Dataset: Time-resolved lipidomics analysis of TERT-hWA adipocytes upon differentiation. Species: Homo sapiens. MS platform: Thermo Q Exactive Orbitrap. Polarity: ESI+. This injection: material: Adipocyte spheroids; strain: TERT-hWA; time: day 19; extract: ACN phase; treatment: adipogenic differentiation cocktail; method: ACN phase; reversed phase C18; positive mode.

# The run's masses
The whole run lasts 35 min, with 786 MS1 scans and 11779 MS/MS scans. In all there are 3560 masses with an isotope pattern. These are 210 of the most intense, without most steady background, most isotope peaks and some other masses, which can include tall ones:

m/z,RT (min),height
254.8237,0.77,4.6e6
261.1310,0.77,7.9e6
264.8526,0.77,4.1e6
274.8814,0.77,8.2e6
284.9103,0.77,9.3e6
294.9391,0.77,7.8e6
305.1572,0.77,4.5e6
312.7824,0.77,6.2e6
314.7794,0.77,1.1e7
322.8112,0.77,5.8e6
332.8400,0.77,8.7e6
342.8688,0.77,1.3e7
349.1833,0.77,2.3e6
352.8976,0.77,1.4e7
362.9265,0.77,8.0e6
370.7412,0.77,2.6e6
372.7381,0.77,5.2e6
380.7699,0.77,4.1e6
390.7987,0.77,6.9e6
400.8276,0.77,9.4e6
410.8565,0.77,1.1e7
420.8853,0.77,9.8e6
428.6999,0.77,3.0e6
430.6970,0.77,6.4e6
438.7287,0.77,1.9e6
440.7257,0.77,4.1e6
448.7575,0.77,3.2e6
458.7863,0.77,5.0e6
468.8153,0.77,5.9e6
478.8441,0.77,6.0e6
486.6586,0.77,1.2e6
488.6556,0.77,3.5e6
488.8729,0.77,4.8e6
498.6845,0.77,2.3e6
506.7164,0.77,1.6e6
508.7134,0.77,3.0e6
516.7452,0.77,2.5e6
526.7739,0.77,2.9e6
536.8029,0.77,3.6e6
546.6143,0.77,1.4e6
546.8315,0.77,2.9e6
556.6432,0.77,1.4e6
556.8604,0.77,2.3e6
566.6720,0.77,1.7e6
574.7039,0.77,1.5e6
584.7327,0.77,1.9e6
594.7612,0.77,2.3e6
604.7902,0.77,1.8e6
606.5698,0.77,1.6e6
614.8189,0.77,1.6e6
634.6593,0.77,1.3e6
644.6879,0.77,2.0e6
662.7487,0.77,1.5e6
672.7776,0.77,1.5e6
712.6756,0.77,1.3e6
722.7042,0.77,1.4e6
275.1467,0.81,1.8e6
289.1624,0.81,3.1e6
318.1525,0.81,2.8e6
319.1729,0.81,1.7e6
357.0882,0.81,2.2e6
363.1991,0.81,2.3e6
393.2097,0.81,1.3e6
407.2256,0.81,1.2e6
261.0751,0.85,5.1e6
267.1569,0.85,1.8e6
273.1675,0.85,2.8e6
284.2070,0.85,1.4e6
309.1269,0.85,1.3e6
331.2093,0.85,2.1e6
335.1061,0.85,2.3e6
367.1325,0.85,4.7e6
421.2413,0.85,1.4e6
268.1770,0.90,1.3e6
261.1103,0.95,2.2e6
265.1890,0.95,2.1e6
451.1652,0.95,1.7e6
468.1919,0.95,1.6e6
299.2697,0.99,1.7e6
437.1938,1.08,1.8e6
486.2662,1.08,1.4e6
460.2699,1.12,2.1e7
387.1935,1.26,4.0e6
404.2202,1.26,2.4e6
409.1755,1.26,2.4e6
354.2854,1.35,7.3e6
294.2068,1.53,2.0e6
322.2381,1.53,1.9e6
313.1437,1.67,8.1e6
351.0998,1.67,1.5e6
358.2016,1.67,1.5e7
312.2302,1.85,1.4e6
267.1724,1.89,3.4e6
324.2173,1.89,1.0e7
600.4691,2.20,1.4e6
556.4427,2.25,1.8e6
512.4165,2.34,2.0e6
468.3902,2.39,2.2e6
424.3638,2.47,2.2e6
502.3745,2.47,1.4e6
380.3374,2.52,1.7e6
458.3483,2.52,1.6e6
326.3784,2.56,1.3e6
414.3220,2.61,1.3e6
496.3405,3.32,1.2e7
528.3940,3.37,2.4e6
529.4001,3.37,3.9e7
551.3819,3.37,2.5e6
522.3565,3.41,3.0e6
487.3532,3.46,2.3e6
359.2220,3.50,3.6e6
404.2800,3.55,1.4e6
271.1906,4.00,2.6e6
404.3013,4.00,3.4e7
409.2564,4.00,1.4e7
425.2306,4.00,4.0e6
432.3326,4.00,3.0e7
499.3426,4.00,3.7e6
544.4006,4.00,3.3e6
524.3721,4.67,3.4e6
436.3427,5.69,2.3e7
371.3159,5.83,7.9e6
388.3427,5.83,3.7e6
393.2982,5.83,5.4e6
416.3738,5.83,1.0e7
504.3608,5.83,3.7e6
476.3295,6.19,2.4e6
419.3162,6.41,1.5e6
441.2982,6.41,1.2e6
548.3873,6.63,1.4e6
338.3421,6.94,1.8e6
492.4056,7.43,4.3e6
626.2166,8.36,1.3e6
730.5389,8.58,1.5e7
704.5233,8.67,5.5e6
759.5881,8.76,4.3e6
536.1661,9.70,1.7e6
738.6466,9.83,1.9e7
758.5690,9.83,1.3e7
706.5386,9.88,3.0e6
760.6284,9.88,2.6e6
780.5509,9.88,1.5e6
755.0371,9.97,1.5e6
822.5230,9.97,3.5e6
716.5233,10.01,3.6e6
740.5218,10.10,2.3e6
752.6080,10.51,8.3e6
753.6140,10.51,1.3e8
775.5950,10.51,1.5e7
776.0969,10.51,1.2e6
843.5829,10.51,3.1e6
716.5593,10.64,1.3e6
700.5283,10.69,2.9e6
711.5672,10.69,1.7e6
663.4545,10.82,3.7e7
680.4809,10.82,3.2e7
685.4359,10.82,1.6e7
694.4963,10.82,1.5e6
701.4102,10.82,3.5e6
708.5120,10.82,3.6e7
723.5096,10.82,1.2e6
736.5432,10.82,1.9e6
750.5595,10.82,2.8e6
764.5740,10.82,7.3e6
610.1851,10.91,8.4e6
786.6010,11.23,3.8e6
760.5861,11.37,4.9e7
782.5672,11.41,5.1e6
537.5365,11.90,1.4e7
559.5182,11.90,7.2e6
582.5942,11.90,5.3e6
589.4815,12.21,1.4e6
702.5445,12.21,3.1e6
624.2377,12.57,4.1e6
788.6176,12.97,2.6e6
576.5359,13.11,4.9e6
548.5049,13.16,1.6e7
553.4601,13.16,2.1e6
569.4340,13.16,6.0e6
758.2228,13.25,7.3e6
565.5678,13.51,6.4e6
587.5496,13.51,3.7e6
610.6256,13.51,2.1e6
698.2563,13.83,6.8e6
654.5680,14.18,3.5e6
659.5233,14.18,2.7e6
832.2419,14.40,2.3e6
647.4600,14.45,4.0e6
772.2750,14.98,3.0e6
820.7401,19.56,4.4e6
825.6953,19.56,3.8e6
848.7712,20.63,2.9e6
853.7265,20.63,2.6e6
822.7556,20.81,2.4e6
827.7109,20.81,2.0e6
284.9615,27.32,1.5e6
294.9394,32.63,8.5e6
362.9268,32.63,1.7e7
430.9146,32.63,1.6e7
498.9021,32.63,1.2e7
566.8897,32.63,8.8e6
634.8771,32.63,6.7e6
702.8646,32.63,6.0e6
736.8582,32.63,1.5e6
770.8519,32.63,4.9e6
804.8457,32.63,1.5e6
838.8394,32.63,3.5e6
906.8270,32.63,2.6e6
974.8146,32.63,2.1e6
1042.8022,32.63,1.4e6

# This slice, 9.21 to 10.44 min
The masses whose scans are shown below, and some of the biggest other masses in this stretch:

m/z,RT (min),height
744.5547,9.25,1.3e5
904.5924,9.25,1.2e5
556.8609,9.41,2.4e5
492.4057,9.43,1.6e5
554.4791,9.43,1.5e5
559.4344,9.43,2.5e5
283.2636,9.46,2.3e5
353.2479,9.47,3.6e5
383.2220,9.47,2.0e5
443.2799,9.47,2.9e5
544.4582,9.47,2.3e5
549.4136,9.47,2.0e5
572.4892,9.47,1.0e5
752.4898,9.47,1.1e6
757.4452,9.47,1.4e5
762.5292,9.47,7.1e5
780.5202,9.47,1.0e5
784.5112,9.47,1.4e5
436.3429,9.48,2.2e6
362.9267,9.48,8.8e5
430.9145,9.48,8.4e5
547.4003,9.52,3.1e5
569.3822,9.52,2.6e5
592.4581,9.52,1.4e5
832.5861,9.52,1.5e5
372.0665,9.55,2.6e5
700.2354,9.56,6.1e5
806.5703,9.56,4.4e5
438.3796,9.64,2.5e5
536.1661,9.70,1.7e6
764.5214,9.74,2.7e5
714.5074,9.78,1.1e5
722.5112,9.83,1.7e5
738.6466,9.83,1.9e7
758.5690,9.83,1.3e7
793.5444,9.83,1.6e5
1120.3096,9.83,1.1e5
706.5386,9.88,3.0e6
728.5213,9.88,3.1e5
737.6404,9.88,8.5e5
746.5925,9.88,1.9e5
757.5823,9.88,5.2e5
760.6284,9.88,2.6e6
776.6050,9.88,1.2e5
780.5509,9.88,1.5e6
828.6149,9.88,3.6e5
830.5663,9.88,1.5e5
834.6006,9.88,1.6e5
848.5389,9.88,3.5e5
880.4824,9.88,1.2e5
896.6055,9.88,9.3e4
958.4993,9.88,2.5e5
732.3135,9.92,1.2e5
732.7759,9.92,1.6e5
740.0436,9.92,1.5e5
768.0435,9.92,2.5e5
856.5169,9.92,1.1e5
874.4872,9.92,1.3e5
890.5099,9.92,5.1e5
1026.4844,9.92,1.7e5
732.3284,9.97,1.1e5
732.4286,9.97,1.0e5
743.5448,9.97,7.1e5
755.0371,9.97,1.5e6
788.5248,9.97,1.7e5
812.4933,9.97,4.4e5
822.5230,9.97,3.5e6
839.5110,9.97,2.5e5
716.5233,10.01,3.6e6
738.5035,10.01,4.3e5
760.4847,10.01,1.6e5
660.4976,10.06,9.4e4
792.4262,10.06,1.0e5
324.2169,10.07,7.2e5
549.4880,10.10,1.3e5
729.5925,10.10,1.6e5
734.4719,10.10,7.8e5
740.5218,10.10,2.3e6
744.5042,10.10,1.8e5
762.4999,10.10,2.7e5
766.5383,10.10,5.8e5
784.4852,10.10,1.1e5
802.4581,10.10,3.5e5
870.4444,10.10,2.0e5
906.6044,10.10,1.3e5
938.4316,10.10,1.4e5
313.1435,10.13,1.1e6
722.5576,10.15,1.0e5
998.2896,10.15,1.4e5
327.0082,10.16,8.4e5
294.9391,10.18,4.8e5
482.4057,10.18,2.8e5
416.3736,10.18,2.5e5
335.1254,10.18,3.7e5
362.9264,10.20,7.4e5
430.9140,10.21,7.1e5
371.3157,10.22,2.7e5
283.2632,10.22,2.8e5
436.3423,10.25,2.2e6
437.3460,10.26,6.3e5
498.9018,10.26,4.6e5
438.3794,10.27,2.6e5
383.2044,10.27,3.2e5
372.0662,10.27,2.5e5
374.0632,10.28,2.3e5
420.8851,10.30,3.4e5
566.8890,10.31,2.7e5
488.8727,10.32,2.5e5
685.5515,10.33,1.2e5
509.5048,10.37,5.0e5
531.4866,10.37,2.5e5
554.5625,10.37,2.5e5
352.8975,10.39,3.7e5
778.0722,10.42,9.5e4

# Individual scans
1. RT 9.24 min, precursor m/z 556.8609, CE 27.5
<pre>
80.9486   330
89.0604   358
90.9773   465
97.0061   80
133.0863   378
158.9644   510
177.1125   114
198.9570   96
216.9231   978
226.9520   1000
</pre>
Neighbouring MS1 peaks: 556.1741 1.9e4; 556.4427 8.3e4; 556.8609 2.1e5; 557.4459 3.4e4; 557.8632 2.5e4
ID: Reads as inorganic or metal-containing ion.

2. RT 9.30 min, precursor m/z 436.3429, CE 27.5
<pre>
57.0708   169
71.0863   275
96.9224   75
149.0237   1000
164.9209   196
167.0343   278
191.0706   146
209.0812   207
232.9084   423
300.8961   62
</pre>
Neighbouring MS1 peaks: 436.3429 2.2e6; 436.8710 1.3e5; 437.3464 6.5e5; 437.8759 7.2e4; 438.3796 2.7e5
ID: Tentatively Diisononyl phthalate, CC(C)CCCCCCOC(=O)c1ccccc1C(=O)OCCCCCCC(C)C or a related isomer (C26H42O4, [M+NH4]+). Likely class: Benzene and substituted derivatives.
Peak formulas, by exact mass: 57.0708 C4H9+; 71.0863 C5H11+; 149.0237 C8H5O3+; 167.0343 C8H7O4+; 191.0706 C11H11O3+; 209.0812 C11H13O4+
Chance of each structure for C26H42O4 [M+NH4]+: Diisononyl phthalate, CC(C)CCCCCCOC(=O)c1ccccc1C(=O)OCCCCCCC(C)C: 27%; 3-O-pentadecyl 1-O-propyl benzene-1,3-dicarboxylate, CCCCCCCCCCCCCCCOC(=O)c1cccc(C(=O)OCCC)c1: 3%; Dinonyl phthalate, CCCCCCCCCOC(=O)c1ccccc1C(=O)OCCCCCCCCC: 3%; Octyl decyl phthalate, CCCCCCCCCCOC(=O)c1ccccc1C(=O)OCCCCCCCC: 3%; not listed: 64%

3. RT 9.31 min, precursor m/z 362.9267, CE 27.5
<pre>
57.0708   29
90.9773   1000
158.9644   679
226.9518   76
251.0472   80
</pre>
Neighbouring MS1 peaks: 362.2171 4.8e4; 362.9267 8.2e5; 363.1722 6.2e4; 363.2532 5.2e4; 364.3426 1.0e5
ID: Reads as salt cluster ion.

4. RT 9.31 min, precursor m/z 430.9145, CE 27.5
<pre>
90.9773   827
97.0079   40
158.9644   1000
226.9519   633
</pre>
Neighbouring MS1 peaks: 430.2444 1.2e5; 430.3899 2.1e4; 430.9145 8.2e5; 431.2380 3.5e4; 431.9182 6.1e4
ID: Reads as salt cluster ion.

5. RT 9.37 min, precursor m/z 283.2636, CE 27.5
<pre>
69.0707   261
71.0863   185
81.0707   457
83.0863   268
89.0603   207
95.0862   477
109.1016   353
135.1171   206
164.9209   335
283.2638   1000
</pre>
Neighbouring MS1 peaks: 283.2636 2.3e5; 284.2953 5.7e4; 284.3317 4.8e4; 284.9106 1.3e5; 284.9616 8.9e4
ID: Likely formula C18H34O2 ([M+H]+, ion C18H35O2+).
Peak formulas, by exact mass: 69.0707 C5H9+; 71.0863 C5H11+; 81.0707 C6H9+; 83.0863 C6H11+; 95.0862 C7H11+; 109.1016 C8H13+; 135.1171 C10H15+; 283.2638 precursor

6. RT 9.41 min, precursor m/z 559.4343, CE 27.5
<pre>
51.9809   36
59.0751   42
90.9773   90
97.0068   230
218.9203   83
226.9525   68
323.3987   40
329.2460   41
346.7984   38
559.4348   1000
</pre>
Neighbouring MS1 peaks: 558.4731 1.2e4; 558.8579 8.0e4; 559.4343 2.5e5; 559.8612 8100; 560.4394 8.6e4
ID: Tentative composition C33H60NaO5+. This scan alone may not settle the call.

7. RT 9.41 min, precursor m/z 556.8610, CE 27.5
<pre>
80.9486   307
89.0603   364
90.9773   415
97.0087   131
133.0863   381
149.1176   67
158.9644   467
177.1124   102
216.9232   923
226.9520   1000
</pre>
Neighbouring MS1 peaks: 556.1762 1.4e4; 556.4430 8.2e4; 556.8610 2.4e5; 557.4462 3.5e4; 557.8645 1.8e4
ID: Reads as inorganic or metal-containing ion.

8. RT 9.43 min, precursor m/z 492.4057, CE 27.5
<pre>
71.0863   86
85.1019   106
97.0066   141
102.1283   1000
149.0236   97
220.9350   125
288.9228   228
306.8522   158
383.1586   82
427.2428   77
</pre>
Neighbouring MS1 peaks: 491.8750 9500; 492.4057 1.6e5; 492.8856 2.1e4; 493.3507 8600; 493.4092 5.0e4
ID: Tentative composition C30H54NO4+.
Peak formulas, by exact mass: 71.0863 C5H11+; 85.1019 C6H13+; 102.1283 C6H16N+; 149.0236 C8H5O3+

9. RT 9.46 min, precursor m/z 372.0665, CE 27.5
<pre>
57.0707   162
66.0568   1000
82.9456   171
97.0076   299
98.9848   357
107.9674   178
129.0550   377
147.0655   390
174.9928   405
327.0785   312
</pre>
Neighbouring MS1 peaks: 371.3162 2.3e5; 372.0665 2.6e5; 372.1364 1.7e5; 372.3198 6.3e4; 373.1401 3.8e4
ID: Low-mass fragments fit 147.0655 C6H11O4+, 129.0550 C6H9O3+. The spectrum may be mixed.

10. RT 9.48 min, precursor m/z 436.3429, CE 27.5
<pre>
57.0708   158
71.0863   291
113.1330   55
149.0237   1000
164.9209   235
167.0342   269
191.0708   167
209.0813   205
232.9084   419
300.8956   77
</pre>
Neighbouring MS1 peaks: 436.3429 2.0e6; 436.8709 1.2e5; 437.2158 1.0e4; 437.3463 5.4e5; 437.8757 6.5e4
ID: Tentatively Diisononyl phthalate, CC(C)CCCCCCOC(=O)c1ccccc1C(=O)OCCCCCCC(C)C or a related isomer (C26H42O4, [M+NH4]+).
Peak formulas, by exact mass: 57.0708 C4H9+; 71.0863 C5H11+; 113.1330 C8H17+; 149.0237 C8H5O3+; 167.0342 C8H7O4+; 191.0708 C11H11O3+; 209.0813 C11H13O4+
Chance of each structure for C26H42O4 [M+NH4]+: Diisononyl phthalate, CC(C)CCCCCCOC(=O)c1ccccc1C(=O)OCCCCCCC(C)C: 27%; 3-O-pentadecyl 1-O-propyl benzene-1,3-dicarboxylate, CCCCCCCCCCCCCCCOC(=O)c1cccc(C(=O)OCCC)c1: 3%; Dinonyl phthalate, CCCCCCCCCOC(=O)c1ccccc1C(=O)OCCCCCCCCC: 3%; Octyl decyl phthalate, CCCCCCCCCCOC(=O)c1ccccc1C(=O)OCCCCCCCC: 3%; not listed: 64%

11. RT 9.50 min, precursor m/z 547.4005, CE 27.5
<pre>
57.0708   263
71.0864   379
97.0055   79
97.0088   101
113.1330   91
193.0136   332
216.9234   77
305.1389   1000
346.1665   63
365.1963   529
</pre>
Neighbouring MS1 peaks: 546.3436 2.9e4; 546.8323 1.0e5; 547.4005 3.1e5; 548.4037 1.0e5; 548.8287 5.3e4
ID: [M+H]+ of C33H54O6; probably Tris(2-ethylhexyl)trimellitate, CCCCC(CC)COC(=O)c1ccc(C(=O)OCC(CC)CCCC)c(C(=O)OCC(CC)CCCC)c1 or a near isomer. Likely class: Benzene and substituted derivatives.
Peak formulas, by exact mass: 57.0708 C4H9+; 71.0864 C5H11+; 113.1330 C8H17+; 193.0136 C9H5O5+; 305.1389 C17H21O5+; 365.1963 C20H29O6+
Chance of each structure for C33H54O6 [M+H]+: Tris(2-ethylhexyl)trimellitate, CCCCC(CC)COC(=O)c1ccc(C(=O)OCC(CC)CCCC)c(C(=O)OCC(CC)CCCC)c1: 35%; trioctyl benzene-1,2,4-tricarboxylate, CCCCCCCCOC(=O)c1ccc(C(=O)OCCCCCCCC)c(C(=O)OCCCCCCCC)c1: 17%; tris(6-methylheptyl) benzene-1,2,4-tricarboxylate, CC(C)CCCCCOC(=O)c1ccc(C(=O)OCCCCCC(C)C)c(C(=O)OCCCCCC(C)C)c1: 12%; tris(6-methylheptyl) benzene-1,3,5-tricarboxylate, CC(C)CCCCCOC(=O)c1cc(C(=O)OCCCCCC(C)C)cc(C(=O)OCCCCCC(C)C)c1: 4%; not listed: 32%

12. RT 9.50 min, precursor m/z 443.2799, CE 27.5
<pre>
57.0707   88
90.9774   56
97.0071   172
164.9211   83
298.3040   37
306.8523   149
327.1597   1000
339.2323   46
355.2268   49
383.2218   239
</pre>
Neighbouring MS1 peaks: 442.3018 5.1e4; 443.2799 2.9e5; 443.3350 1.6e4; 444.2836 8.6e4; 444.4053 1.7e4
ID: Ranked ion formulas (unconfirmed): C27H39O5+ 0.39.

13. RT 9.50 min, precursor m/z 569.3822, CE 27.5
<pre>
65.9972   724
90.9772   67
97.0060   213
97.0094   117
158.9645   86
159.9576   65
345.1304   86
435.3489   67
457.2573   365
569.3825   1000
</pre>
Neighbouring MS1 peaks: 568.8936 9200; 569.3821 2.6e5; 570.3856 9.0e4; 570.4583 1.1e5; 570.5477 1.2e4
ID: Appears at about the same time as scan 11, and together they fit one molecule, C33H54O6, as [M+H]+ there and [M+Na]+ here. So this ion is probably C33H54NaO6+.

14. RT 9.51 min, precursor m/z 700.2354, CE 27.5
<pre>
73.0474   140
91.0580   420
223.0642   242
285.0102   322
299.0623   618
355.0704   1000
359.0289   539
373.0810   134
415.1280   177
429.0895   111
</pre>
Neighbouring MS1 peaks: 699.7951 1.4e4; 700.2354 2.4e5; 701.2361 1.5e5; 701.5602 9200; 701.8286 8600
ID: Reads as siloxane background ion.

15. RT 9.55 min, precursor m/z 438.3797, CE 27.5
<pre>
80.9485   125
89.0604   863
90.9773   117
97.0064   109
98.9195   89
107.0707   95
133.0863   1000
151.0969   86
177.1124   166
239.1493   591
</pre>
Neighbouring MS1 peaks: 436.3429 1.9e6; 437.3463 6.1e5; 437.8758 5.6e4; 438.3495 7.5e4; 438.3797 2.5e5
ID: Likely formula C23H48O6 ([M+NH4]+, ion C23H52NO6+).
Peak formulas, by exact mass: 107.0707 C4H11O3+; 151.0969 C6H15O4+; 239.1493 C10H23O6+
Chance of each structure for C23H48O6 [M+NH4]+: 2-[2-[2-[2-(2-tridecoxyethoxy)ethoxy]ethoxy]ethoxy]ethanol, CCCCCCCCCCCCCOCCOCCOCCOCCOCCO: 13%; CCCCCCCCCCCC(C)OCCOCCOCCOCCOCCO (in silico): 8%; CCCCCCCC(CCCCC)OCCOCCOCCOCCOCCO: 3%; not listed: 76%

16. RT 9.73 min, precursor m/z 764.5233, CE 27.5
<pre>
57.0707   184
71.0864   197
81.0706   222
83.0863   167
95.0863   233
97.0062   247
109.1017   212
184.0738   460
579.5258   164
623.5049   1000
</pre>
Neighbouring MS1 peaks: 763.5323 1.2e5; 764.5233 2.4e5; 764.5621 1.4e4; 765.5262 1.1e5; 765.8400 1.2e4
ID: Composition C43H75NO8P+; not identified further. Likely class: Glycerophospholipids.
Peak formulas, by exact mass: 57.0707 C4H9+; 71.0864 C5H11+; 81.0706 C6H9+; 83.0863 C6H11+; 95.0863 C7H11+; 109.1017 C8H13+; 184.0738 C5H15NO4P+; 623.5049 C41H67O4+

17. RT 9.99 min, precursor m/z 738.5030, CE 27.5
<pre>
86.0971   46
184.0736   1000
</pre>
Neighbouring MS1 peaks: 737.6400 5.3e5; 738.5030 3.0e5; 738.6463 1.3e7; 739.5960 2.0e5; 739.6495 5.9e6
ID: Composition C39H74NNaO8P+; not identified further. Likely class: Glycerophospholipids. This ion alone may not settle the call.
Peak formulas, by exact mass: 86.0971 C5H12N+

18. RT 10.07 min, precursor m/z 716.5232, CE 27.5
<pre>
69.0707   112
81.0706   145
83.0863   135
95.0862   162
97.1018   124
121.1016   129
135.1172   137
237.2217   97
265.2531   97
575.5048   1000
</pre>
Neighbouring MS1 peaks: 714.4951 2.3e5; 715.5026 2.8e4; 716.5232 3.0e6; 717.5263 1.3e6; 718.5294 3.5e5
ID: Elutes with scan 17, and together they fit one molecule, C39H74NO8P, as [M+Na]+ there and [M+H]+ here. [M+H]+ of PE 34:2, C39H74NO8P (rule-based lipid annotation).
Peak formulas, by exact mass: 69.0707 C5H9+; 81.0706 C6H9+; 83.0863 C6H11+; 95.0862 C7H11+; 97.1018 C7H13+; 121.1016 C9H13+; 135.1172 C10H15+; 237.2217 C16H29O+; 265.2531 C18H33O+; 575.5048 C37H67O4+

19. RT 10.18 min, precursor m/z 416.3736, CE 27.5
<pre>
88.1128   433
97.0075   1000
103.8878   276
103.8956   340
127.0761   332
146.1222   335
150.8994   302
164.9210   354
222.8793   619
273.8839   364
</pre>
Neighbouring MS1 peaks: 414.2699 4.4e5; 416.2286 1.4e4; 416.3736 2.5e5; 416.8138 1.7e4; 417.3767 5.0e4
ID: Tentative composition C24H50NO4+. This scan alone may not settle the call. Much of the strong signal is not assigned to this ion.

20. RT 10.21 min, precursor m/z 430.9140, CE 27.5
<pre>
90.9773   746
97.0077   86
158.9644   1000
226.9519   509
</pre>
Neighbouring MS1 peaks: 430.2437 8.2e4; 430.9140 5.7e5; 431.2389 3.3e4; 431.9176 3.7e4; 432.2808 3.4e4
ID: Reads as salt cluster ion.

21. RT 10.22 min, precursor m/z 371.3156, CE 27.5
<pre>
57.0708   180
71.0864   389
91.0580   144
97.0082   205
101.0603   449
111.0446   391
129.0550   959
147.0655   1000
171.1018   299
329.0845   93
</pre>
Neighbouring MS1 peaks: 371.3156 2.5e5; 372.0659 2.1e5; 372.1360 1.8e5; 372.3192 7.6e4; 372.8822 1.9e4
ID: [M+H]+ of C22H42O4, probably Di(2-ethylhexyl) adipate, CCCCC(CC)COC(=O)CCCCC(=O)OCC(CC)CCCC. Likely class: Fatty Acyls.
Peak formulas, by exact mass: 57.0708 C4H9+; 71.0864 C5H11+; 101.0603 C5H9O2+; 111.0446 C6H7O2+; 129.0550 C6H9O3+; 147.0655 C6H11O4+; 171.1018 C9H15O3+
Chance of each structure for C22H42O4 [M+H]+: Di(2-ethylhexyl) adipate, CCCCC(CC)COC(=O)CCCCC(=O)OCC(CC)CCCC: 85%; not listed: 15%

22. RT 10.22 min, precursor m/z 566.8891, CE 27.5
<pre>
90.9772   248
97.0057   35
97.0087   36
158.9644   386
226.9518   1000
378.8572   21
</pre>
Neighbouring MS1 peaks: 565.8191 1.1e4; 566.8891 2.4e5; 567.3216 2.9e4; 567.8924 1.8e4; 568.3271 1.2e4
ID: Reads as salt cluster ion.

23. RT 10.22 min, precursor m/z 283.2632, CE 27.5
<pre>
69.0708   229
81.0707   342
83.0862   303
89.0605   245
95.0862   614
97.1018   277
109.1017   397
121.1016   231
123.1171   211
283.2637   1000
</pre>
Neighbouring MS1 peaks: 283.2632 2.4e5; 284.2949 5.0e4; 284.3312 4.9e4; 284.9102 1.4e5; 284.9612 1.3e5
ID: Likely formula C18H34O2 ([M+H]+, ion C18H35O2+).
Peak formulas, by exact mass: 69.0708 C5H9+; 81.0707 C6H9+; 83.0862 C6H11+; 95.0862 C7H11+; 97.1018 C7H13+; 109.1017 C8H13+; 121.1016 C9H13+; 123.1171 C9H15+; 283.2637 precursor

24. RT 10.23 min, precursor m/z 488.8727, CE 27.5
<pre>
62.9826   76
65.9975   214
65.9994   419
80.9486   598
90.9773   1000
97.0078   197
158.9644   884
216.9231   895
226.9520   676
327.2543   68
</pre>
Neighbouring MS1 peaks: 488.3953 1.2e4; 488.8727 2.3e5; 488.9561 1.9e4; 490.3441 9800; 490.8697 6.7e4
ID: Reads as inorganic or metal-containing ion.

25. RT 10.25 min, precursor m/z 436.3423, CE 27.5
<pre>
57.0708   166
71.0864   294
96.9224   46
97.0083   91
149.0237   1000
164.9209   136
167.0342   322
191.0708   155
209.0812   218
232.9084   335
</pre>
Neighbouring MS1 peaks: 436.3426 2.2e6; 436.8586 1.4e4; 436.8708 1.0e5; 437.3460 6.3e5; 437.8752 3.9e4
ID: Tentatively Diisononyl phthalate, CC(C)CCCCCCOC(=O)c1ccccc1C(=O)OCCCCCCC(C)C or a related isomer (C26H42O4, [M+NH4]+). Likely class: Benzene and substituted derivatives.
Peak formulas, by exact mass: 57.0708 C4H9+; 71.0864 C5H11+; 149.0237 C8H5O3+; 167.0342 C8H7O4+; 191.0708 C11H11O3+; 209.0812 C11H13O4+
Chance of each structure for C26H42O4 [M+NH4]+: Diisononyl phthalate, CC(C)CCCCCCOC(=O)c1ccccc1C(=O)OCCCCCCC(C)C: 27%; 3-O-pentadecyl 1-O-propyl benzene-1,3-dicarboxylate, CCCCCCCCCCCCCCCOC(=O)c1cccc(C(=O)OCCC)c1: 3%; Dinonyl phthalate, CCCCCCCCCOC(=O)c1ccccc1C(=O)OCCCCCCCCC: 3%; Octyl decyl phthalate, CCCCCCCCCCOC(=O)c1ccccc1C(=O)OCCCCCCCC: 3%; not listed: 64%

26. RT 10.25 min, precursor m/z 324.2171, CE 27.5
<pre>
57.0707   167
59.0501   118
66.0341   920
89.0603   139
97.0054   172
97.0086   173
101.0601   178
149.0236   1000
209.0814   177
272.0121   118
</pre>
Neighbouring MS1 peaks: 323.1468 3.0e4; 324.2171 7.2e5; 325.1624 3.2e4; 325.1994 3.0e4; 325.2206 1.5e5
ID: Tentative composition C18H30NO4+.
Peak formulas, by exact mass: 57.0707 C4H9+; 59.0501 C3H7O+; 101.0601 C5H9O2+; 149.0236 C8H5O3+; 209.0814 C11H13O4+

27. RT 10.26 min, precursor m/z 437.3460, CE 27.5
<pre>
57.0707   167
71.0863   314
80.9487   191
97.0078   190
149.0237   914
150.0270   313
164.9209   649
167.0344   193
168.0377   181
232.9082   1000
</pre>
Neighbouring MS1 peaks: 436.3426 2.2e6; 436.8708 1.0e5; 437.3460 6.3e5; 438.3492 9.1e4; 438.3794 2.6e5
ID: Composition C26H46NO4+; not identified further. The selected precursor is its M+1 isotope peak.

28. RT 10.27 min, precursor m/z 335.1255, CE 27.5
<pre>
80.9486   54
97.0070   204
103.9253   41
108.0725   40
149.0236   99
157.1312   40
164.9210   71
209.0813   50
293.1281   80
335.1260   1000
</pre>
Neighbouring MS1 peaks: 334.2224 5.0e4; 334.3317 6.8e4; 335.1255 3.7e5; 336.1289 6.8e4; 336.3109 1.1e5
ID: Composition C19H20NaO4+; not identified further. This ion alone may not settle the call.

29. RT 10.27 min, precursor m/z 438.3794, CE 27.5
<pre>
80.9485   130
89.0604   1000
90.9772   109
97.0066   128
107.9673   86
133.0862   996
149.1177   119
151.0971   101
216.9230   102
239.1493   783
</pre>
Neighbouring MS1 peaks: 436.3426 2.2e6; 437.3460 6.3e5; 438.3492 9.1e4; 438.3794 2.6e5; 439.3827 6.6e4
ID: Likely formula C23H48O6 ([M+NH4]+, ion C23H52NO6+). Likely class: Organooxygen compounds.
Peak formulas, by exact mass: 149.1177 C7H17O3+; 151.0971 C6H15O4+; 239.1493 C10H23O6+
Chance of each structure for C23H48O6 [M+NH4]+: 2-[2-[2-[2-(2-tridecoxyethoxy)ethoxy]ethoxy]ethoxy]ethanol, CCCCCCCCCCCCCOCCOCCOCCOCCOCCO: 13%; CCCCCCCCCCCC(C)OCCOCCOCCOCCOCCO (in silico): 8%; CCCCCCCC(CCCCC)OCCOCCOCCOCCOCCO: 3%; not listed: 76%

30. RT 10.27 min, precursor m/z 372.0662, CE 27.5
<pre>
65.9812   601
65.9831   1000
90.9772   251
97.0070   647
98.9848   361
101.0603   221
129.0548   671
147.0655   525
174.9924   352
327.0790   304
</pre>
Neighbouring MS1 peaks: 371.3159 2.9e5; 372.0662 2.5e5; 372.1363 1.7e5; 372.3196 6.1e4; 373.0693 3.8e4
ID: Low-mass fragments fit 147.0655 C6H11O4+, 129.0548 C6H9O3+, 101.0603 C5H9O2+. The spectrum may be mixed.

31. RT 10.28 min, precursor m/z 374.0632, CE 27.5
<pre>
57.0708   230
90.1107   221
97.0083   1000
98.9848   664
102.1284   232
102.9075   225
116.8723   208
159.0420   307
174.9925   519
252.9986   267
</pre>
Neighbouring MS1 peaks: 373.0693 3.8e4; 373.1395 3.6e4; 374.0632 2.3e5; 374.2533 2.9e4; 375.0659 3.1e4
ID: Reads as inorganic or metal-containing ion. This scan alone may not settle the call.

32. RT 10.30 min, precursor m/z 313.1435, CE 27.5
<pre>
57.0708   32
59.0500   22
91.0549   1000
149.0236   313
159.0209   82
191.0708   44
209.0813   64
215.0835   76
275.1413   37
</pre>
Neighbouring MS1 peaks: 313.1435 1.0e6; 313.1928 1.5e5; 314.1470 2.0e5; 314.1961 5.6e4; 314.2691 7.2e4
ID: [M+H]+ of C19H20O4; probably Benzyl butyl phthalate, CCCCOC(=O)c1ccccc1C(=O)OCc1ccccc1 or a near isomer.
Peak formulas, by exact mass: 91.0549 C7H7+; 149.0236 C8H5O3+; 191.0708 C11H11O3+; 209.0813 C11H13O4+

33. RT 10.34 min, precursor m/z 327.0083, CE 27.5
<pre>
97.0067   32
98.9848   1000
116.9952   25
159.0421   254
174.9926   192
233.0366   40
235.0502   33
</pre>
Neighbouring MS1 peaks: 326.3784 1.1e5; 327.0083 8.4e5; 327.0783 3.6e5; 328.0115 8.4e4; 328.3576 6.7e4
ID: Tentative composition C9H19Cl3O4P+.

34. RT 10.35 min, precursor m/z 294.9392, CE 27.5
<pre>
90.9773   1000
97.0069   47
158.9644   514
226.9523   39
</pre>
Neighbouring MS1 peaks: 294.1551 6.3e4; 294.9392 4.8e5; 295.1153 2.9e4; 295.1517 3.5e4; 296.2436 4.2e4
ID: Reads as salt cluster ion.

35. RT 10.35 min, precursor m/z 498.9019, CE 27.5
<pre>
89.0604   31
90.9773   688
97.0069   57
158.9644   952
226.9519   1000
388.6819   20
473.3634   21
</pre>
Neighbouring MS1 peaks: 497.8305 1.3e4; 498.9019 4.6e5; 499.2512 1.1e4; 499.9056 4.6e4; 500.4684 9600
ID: Reads as salt cluster ion.

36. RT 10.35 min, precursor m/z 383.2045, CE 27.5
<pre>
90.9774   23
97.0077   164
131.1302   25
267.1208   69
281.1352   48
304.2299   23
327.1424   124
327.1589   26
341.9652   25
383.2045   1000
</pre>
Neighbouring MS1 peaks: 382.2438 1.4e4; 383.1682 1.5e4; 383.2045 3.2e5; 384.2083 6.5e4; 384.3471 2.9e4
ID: Composition C18H32NaO7+; not identified further. This scan alone may not settle the call.

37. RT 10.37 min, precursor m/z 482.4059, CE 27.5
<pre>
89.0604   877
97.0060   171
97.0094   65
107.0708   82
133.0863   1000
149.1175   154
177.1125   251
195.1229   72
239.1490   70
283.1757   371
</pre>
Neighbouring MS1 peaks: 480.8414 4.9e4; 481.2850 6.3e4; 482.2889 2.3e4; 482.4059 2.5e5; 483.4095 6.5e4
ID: Likely formula C25H52O7 ([M+NH4]+, ion C25H56NO7+). Likely class: Organooxygen compounds.
Peak formulas, by exact mass: 107.0708 C4H11O3+; 149.1175 C7H17O3+; 195.1229 C8H19O5+; 239.1490 C10H23O6+; 283.1757 C12H27O7+
Chance of each structure for C25H52O7 [M+NH4]+: CCCCCCCCCCCCCOCCOCCOCCOCCOCCOCCO: 27%; CCCCCCCCCCCC(C)OCCOCCOCCOCCOCCOCCO (in silico): 8%; not listed: 65%

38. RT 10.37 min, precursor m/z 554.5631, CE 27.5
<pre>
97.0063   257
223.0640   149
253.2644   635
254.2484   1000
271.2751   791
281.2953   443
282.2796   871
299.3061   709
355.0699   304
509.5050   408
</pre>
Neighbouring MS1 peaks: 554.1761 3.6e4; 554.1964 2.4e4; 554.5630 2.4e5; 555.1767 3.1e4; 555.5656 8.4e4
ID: Neutral losses: C2H7N to 509.5050.

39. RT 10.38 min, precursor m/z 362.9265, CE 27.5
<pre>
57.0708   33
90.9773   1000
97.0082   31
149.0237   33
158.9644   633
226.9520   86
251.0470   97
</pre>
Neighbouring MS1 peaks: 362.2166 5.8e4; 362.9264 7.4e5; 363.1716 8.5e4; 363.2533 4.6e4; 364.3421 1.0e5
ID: Reads as salt cluster ion.

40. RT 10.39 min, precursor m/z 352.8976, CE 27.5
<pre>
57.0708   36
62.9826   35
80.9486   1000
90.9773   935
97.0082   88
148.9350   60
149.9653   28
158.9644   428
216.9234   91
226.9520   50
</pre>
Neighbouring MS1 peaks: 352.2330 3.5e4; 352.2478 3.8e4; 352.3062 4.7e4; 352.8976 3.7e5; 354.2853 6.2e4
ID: Reads as inorganic or metal-containing ion.

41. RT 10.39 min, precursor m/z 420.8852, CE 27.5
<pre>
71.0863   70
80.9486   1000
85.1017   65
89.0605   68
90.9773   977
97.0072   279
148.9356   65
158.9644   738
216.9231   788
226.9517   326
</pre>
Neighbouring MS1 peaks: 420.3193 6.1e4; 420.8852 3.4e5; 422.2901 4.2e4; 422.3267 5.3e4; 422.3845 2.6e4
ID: Reads as inorganic or metal-containing ion.

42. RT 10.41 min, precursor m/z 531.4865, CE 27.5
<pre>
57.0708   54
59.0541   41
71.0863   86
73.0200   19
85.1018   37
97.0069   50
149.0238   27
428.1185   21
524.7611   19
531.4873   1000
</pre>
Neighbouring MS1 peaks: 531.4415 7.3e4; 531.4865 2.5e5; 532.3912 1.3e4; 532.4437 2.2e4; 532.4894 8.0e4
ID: Composition C32H64N2NaO2+; not identified further. This ion alone may not settle the call.

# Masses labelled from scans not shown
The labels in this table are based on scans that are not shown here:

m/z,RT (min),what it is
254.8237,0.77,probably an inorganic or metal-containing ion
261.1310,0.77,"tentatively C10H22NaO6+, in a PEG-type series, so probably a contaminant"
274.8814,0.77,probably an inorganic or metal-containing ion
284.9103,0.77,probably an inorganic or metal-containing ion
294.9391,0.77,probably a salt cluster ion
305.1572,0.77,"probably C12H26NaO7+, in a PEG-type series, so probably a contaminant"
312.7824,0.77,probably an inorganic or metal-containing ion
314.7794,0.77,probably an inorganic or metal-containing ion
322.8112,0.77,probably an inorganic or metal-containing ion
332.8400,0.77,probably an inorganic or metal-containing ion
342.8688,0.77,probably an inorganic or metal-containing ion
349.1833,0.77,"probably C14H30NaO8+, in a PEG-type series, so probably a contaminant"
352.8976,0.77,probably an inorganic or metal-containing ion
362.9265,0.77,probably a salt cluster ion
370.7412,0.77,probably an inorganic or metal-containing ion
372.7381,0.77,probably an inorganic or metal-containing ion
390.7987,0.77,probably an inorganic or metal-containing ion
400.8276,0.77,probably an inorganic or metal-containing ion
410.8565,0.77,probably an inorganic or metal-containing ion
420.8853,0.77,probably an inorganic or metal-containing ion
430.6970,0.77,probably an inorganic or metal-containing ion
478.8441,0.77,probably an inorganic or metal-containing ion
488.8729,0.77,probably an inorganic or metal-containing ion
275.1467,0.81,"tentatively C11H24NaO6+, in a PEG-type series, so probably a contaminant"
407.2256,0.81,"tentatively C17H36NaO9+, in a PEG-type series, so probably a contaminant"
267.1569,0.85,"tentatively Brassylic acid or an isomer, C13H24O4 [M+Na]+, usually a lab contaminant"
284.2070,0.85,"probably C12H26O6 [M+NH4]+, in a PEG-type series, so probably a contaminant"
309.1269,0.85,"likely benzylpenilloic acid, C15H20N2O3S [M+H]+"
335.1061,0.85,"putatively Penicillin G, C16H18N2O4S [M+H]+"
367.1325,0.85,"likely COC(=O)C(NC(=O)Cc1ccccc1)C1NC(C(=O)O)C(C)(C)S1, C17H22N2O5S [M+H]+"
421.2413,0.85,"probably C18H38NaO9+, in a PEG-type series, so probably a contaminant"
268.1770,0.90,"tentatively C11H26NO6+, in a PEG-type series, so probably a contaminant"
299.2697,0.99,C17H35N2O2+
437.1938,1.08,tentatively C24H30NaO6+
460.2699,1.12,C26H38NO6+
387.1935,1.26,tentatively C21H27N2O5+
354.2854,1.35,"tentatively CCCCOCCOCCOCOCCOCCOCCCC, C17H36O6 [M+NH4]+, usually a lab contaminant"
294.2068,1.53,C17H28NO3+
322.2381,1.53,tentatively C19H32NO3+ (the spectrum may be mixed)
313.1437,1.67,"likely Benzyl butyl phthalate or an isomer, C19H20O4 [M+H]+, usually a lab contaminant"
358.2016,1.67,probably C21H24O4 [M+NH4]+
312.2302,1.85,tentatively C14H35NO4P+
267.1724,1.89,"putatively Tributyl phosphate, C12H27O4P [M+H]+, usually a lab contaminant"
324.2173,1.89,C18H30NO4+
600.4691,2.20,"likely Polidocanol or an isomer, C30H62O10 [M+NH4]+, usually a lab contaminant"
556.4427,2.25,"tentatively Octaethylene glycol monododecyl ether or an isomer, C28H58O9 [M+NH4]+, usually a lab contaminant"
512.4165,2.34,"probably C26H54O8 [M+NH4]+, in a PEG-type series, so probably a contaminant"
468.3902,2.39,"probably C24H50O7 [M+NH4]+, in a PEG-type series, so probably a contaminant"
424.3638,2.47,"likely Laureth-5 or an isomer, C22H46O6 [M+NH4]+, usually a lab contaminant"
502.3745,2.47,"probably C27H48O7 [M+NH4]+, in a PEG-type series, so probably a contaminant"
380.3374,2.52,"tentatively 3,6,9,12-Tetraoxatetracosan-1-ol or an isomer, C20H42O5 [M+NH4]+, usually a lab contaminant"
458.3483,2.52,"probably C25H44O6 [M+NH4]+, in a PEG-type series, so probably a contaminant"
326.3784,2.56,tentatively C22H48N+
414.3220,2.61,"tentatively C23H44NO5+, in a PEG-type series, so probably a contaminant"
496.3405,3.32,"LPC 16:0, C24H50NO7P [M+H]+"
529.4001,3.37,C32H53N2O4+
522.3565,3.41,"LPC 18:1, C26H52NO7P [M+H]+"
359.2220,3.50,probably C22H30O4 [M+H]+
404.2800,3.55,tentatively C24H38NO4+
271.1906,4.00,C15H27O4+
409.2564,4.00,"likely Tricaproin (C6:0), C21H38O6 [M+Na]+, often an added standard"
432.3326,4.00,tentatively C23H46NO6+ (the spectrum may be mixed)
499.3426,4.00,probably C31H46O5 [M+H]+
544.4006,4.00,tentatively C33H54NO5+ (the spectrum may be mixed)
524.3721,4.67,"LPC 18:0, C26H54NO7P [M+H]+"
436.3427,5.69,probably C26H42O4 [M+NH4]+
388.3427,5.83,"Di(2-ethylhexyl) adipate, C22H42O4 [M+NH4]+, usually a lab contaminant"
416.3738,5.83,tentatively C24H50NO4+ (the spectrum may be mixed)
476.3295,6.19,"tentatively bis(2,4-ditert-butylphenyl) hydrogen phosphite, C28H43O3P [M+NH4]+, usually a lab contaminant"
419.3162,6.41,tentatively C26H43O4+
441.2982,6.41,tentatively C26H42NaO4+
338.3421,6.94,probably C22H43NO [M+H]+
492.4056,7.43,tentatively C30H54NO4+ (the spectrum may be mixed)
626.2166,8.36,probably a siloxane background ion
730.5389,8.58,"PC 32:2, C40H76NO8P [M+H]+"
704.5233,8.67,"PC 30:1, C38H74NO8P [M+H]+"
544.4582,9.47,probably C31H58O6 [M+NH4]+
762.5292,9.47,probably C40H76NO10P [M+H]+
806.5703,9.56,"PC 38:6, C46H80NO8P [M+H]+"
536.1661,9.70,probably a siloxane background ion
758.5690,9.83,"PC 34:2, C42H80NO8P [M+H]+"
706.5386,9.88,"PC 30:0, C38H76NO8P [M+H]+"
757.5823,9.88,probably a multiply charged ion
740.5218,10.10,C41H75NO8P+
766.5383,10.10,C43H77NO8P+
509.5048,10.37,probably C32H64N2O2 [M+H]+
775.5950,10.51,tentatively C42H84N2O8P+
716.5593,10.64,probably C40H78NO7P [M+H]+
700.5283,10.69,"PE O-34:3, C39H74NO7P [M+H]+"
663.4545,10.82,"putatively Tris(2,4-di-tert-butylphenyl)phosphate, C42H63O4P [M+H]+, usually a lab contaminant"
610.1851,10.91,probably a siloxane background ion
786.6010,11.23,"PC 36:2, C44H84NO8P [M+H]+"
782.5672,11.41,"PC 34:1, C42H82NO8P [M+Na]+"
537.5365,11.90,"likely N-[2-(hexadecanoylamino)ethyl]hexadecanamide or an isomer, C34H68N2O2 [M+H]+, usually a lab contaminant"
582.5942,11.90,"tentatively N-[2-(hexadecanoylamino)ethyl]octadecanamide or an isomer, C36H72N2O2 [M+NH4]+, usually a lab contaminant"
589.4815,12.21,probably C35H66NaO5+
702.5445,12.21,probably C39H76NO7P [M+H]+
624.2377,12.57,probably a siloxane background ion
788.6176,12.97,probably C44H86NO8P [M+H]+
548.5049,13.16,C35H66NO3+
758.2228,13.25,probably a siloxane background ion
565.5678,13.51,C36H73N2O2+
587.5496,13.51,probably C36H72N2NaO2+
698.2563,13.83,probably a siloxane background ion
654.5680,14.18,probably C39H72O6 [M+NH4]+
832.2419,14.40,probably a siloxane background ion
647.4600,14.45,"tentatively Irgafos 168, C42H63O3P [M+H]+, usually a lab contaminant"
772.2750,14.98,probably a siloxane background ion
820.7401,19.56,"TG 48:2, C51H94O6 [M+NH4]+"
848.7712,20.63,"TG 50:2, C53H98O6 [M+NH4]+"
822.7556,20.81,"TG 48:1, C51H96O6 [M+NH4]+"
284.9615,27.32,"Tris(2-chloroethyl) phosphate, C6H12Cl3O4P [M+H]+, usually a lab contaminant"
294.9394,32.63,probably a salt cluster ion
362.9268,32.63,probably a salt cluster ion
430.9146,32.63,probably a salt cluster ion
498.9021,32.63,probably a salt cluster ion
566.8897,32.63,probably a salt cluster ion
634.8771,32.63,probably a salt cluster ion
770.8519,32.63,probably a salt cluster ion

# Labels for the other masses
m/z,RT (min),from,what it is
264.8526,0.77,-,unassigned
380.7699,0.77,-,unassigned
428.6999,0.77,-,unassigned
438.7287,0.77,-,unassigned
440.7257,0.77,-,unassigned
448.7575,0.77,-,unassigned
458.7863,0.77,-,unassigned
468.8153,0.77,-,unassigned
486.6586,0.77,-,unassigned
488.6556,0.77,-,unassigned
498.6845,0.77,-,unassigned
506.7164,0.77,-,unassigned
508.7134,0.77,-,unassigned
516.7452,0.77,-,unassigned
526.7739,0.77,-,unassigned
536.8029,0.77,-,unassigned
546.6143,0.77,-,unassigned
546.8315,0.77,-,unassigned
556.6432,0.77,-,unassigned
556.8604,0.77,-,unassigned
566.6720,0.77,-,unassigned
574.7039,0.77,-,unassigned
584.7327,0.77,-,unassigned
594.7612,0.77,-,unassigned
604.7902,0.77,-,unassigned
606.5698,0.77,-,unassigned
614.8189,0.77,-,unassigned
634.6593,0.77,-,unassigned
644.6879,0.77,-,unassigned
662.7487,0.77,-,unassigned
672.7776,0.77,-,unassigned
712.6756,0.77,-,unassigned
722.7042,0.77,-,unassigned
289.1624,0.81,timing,"probably [M+Na]+ of the molecule that gives 284.2070 (C12H26O6), in a PEG-type series, so probably a contaminant"
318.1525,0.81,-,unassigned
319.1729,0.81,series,"probably an ethoxylated polymer, one of a series with steps of C2H4O"
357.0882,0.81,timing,probably [M+Na]+ of the molecule that gives 335.1061 (putatively Penicillin G)
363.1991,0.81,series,"probably an ethoxylated polymer, one of a series with steps of C2H4O"
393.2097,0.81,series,"probably an ethoxylated polymer, one of a series with steps of C2H4O"
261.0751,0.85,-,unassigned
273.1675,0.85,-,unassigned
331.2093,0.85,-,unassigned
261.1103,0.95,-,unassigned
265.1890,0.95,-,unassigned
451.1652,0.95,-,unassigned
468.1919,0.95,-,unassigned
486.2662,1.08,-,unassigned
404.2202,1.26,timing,probably [M+NH4]+ of the molecule that gives 387.1935 (tentatively C21H26N2O5)
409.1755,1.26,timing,probably [M+Na]+ of the molecule that gives 387.1935 (tentatively C21H26N2O5)
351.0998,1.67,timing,"probably [M+K]+ of the molecule that gives 313.1437 (likely Benzyl butyl phthalate or an isomer), usually a lab contaminant"
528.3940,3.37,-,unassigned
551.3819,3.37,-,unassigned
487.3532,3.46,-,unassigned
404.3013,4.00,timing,"probably [M+NH4]+ of the molecule that gives 409.2564 (likely Tricaproin (C6:0)), often an added standard"
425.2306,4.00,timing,"probably [M+K]+ of the molecule that gives 409.2564 (likely Tricaproin (C6:0)), often an added standard"
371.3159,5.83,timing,"probably [M+H]+ of the molecule that gives 388.3427 (Di(2-ethylhexyl) adipate), usually a lab contaminant"
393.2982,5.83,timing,"probably [M+Na]+ of the molecule that gives 388.3427 (Di(2-ethylhexyl) adipate), usually a lab contaminant"
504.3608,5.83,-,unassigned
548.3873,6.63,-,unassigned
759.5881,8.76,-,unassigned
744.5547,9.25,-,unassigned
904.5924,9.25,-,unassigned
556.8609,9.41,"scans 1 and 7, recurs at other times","probably an inorganic or metal-containing ion (perhaps background, or a peak's tail)"
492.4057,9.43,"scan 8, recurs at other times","tentatively C30H54NO4+ (perhaps background, or a peak's tail)"
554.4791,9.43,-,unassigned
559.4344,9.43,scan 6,tentatively C33H60NaO5+
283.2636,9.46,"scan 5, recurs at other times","probably C18H34O2 [M+H]+ (perhaps background, or a peak's tail)"
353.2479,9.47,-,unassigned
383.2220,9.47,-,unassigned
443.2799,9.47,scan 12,unassigned
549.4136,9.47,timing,probably [M+Na]+ of the molecule that gives 544.4582 (C31H58O6)
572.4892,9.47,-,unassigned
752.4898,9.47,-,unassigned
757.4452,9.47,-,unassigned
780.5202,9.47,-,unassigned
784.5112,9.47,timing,probably [M+Na]+ of the molecule that gives 762.5292 (C40H76NO10P)
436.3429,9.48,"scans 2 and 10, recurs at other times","tentatively Diisononyl phthalate or an isomer, C26H42O4 [M+NH4]+, usually a lab contaminant (perhaps background, or a peak's tail)"
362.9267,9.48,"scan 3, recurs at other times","probably a salt cluster ion (perhaps background, or a peak's tail)"
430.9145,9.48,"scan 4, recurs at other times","probably a salt cluster ion (perhaps background, or a peak's tail)"
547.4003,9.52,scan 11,"likely Tris(2-ethylhexyl)trimellitate or an isomer, C33H54O6 [M+H]+, usually a lab contaminant"
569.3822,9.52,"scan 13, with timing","probably [M+Na]+ of the molecule that gives 547.4003 (likely Tris(2-ethylhexyl)trimellitate or an isomer), usually a lab contaminant"
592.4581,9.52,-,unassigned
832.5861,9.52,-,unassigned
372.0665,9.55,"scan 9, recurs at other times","unassigned (perhaps background, or a peak's tail)"
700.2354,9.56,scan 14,probably a siloxane background ion
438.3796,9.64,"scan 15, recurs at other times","probably C23H48O6 [M+NH4]+ (perhaps background, or a peak's tail)"
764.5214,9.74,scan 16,C43H75NO8P+
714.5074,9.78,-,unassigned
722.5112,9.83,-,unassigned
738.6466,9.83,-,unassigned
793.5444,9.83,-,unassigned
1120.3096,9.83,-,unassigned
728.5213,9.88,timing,probably [M+Na]+ of the molecule that gives 706.5386 (PC 30:0)
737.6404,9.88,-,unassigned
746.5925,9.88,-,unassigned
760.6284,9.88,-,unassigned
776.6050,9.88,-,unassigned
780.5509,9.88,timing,probably [M+Na]+ of the molecule that gives 758.5690 (PC 34:2)
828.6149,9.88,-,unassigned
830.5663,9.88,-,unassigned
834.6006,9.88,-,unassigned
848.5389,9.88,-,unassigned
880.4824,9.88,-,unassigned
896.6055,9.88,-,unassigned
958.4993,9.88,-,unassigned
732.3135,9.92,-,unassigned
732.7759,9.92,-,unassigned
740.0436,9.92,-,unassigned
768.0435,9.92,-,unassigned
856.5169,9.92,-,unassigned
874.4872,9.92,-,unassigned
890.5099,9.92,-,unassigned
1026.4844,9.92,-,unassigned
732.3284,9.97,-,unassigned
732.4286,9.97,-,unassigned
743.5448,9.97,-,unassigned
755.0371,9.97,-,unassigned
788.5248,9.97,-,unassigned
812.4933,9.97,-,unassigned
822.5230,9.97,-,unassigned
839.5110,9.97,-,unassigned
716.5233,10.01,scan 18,"PE 34:2, C39H74NO8P [M+H]+"
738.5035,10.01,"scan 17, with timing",probably [M+Na]+ of the molecule that gives 716.5233 (PE 34:2)
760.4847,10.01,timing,probably [M+2Na-H]+ of the molecule that gives 716.5233 (PE 34:2)
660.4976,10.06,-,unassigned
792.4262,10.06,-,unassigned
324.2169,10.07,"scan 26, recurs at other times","tentatively C18H30NO4+ (perhaps background, or a peak's tail)"
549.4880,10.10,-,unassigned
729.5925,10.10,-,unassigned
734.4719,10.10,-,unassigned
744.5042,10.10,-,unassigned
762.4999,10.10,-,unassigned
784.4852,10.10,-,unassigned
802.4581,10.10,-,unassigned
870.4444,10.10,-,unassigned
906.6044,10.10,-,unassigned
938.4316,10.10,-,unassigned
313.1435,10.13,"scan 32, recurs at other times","likely Benzyl butyl phthalate or an isomer, C19H20O4 [M+H]+, usually a lab contaminant (perhaps background, or a peak's tail)"
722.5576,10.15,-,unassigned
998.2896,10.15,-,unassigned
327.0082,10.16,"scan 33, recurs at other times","tentatively C9H19Cl3O4P+ (perhaps background, or a peak's tail)"
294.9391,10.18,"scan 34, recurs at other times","probably a salt cluster ion (perhaps background, or a peak's tail)"
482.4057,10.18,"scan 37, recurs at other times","probably C25H52O7 [M+NH4]+ (perhaps background, or a peak's tail)"
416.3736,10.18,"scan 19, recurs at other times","tentatively C24H50NO4+ (the spectrum may be mixed) (perhaps background, or a peak's tail)"
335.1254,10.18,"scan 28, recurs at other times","probably C19H20NaO4+ (perhaps background, or a peak's tail)"
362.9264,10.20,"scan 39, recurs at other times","probably a salt cluster ion (perhaps background, or a peak's tail)"
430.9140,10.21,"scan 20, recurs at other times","probably a salt cluster ion (perhaps background, or a peak's tail)"
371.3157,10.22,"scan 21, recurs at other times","likely Di(2-ethylhexyl) adipate, C22H42O4 [M+H]+, usually a lab contaminant (perhaps background, or a peak's tail)"
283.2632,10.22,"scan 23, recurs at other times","probably C18H34O2 [M+H]+ (perhaps background, or a peak's tail)"
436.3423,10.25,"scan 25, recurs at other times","tentatively Diisononyl phthalate or an isomer, C26H42O4 [M+NH4]+, usually a lab contaminant (perhaps background, or a peak's tail)"
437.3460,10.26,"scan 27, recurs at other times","perhaps an isotope peak of C26H46NO4+ (perhaps background, or a peak's tail)"
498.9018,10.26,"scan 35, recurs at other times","probably a salt cluster ion (perhaps background, or a peak's tail)"
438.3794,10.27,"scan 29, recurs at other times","probably C23H48O6 [M+NH4]+ (perhaps background, or a peak's tail)"
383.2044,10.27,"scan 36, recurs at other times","probably C18H32NaO7+ (perhaps background, or a peak's tail)"
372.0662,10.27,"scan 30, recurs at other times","unassigned (perhaps background, or a peak's tail)"
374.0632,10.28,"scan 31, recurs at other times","probably an inorganic or metal-containing ion (perhaps background, or a peak's tail)"
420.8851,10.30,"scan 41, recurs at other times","probably an inorganic or metal-containing ion (perhaps background, or a peak's tail)"
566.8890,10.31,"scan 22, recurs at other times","probably a salt cluster ion (perhaps background, or a peak's tail)"
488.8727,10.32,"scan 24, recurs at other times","probably an inorganic or metal-containing ion (perhaps background, or a peak's tail)"
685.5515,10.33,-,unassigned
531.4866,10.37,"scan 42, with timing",probably [M+Na]+ of the molecule that gives 509.5048 (C32H64N2O2)
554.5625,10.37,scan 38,unassigned
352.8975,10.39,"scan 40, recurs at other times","probably an inorganic or metal-containing ion (perhaps background, or a peak's tail)"
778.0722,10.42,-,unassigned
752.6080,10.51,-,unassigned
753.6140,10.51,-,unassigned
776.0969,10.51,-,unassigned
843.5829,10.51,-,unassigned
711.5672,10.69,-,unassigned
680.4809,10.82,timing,"probably [M+NH4]+ of the molecule that gives 663.4545 (putatively Tris(2,4-di-tert-butylphenyl)phosphate), usually a lab contaminant"
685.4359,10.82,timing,"probably [M+Na]+ of the molecule that gives 663.4545 (putatively Tris(2,4-di-tert-butylphenyl)phosphate), usually a lab contaminant"
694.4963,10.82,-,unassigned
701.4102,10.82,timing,"probably [M+K]+ of the molecule that gives 663.4545 (putatively Tris(2,4-di-tert-butylphenyl)phosphate), usually a lab contaminant"
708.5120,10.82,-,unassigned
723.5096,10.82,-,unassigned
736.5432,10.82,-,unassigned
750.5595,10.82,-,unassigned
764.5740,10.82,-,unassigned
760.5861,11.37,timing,probably [M+H]+ of the molecule that gives 782.5672 (PC 34:1)
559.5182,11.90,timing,"probably [M+Na]+ of the molecule that gives 537.5365 (likely N-[2-(hexadecanoylamino)ethyl]hexadecanamide or an isomer), usually a lab contaminant"
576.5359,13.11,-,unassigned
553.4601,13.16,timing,probably [M+Na]+ of the molecule that gives 548.5049 (C35H62O3)
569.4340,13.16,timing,probably [M+K]+ of the molecule that gives 548.5049 (C35H62O3)
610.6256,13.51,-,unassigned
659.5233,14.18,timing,probably [M+Na]+ of the molecule that gives 654.5680 (C39H72O6)
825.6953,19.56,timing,probably [M+Na]+ of the molecule that gives 820.7401 (TG 48:2)
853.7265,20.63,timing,probably [M+Na]+ of the molecule that gives 848.7712 (TG 50:2)
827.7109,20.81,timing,probably [M+Na]+ of the molecule that gives 822.7556 (TG 48:1)
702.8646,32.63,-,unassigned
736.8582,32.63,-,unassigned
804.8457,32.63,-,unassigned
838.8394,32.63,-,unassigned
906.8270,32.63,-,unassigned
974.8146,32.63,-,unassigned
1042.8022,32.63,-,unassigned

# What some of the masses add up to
- At 0.85 min, 2 masses probably come from one molecule, putatively Penicillin G (C16H18N2O4S): 335.1061 [M+H]+ and 357.0882 [M+Na]+.
- At 0.85 min, 2 masses probably come from one molecule, C12H26O6, in a PEG-type series, so probably a contaminant: 284.2070 [M+NH4]+ and 289.1624 [M+Na]+.
- At 1.26 min, 3 masses probably come from one molecule, C21H26N2O5: 387.1935 [M+H]+, 409.1755 [M+Na]+ and 404.2202 [M+NH4]+.
- At 1.67 min, 2 masses probably come from one molecule, likely Benzyl butyl phthalate or an isomer (C19H20O4), usually a lab contaminant: 313.1437 [M+H]+ and 351.0998 [M+K]+.
- At 4.00 min, 3 masses probably come from one molecule, likely Tricaproin (C6:0) (C21H38O6), often an added standard: 409.2564 [M+Na]+, 404.3013 [M+NH4]+ and 425.2306 [M+K]+.
- At 5.83 min, 3 masses probably come from one molecule, Di(2-ethylhexyl) adipate (C22H42O4), usually a lab contaminant: 388.3427 [M+NH4]+, 371.3159 [M+H]+ and 393.2982 [M+Na]+.
- At 9.47 min, 2 masses probably come from one molecule, C40H76NO10P: 762.5292 [M+H]+ and 784.5112 [M+Na]+.
- At 9.47 min, 2 masses probably come from one molecule, C31H58O6: 544.4582 [M+NH4]+ and 549.4136 [M+Na]+.
- At 9.52 min, 2 masses probably come from one molecule, likely Tris(2-ethylhexyl)trimellitate or an isomer (C33H54O6), usually a lab contaminant: 547.4003 [M+H]+ and 569.3822 [M+Na]+.
- At 9.83 min, 2 masses probably come from one molecule, PC 34:2 (C42H80NO8P): 758.5690 [M+H]+ and 780.5509 [M+Na]+.
- At 9.88 min, 2 masses probably come from one molecule, PC 30:0 (C38H76NO8P): 706.5386 [M+H]+ and 728.5213 [M+Na]+.
- At 10.01 min, 3 masses probably come from one molecule, PE 34:2 (C39H74NO8P): 716.5233 [M+H]+, 738.5035 [M+Na]+ and 760.4847 [M+2Na-H]+.
- At 10.37 min, 2 masses probably come from one molecule, C32H64N2O2: 509.5048 [M+H]+ and 531.4866 [M+Na]+.
- At 10.82 min, 4 masses probably come from one molecule, putatively Tris(2,4-di-tert-butylphenyl)phosphate (C42H63O4P), usually a lab contaminant: 663.4545 [M+H]+, 685.4359 [M+Na]+, 680.4809 [M+NH4]+ and 701.4102 [M+K]+.
- At 11.41 min, 2 masses probably come from one molecule, PC 34:1 (C42H82NO8P): 782.5672 [M+Na]+ and 760.5861 [M+H]+.
- At 11.90 min, 2 masses probably come from one molecule, likely N-[2-(hexadecanoylamino)ethyl]hexadecanamide or an isomer (C34H68N2O2), usually a lab contaminant: 537.5365 [M+H]+ and 559.5182 [M+Na]+.
- At 13.16 min, 3 masses probably come from one molecule, C35H62O3: 548.5049 [M+NH4]+, 553.4601 [M+Na]+ and 569.4340 [M+K]+.
- At 14.18 min, 2 masses probably come from one molecule, C39H72O6: 654.5680 [M+NH4]+ and 659.5233 [M+Na]+.
- At 19.56 min, 2 masses probably come from one molecule, TG 48:2 (C51H94O6): 820.7401 [M+NH4]+ and 825.6953 [M+Na]+.
- At 20.63 min, 2 masses probably come from one molecule, TG 50:2 (C53H98O6): 848.7712 [M+NH4]+ and 853.7265 [M+Na]+.
- At 20.81 min, 2 masses probably come from one molecule, TG 48:1 (C51H96O6): 822.7556 [M+NH4]+ and 827.7109 [M+Na]+.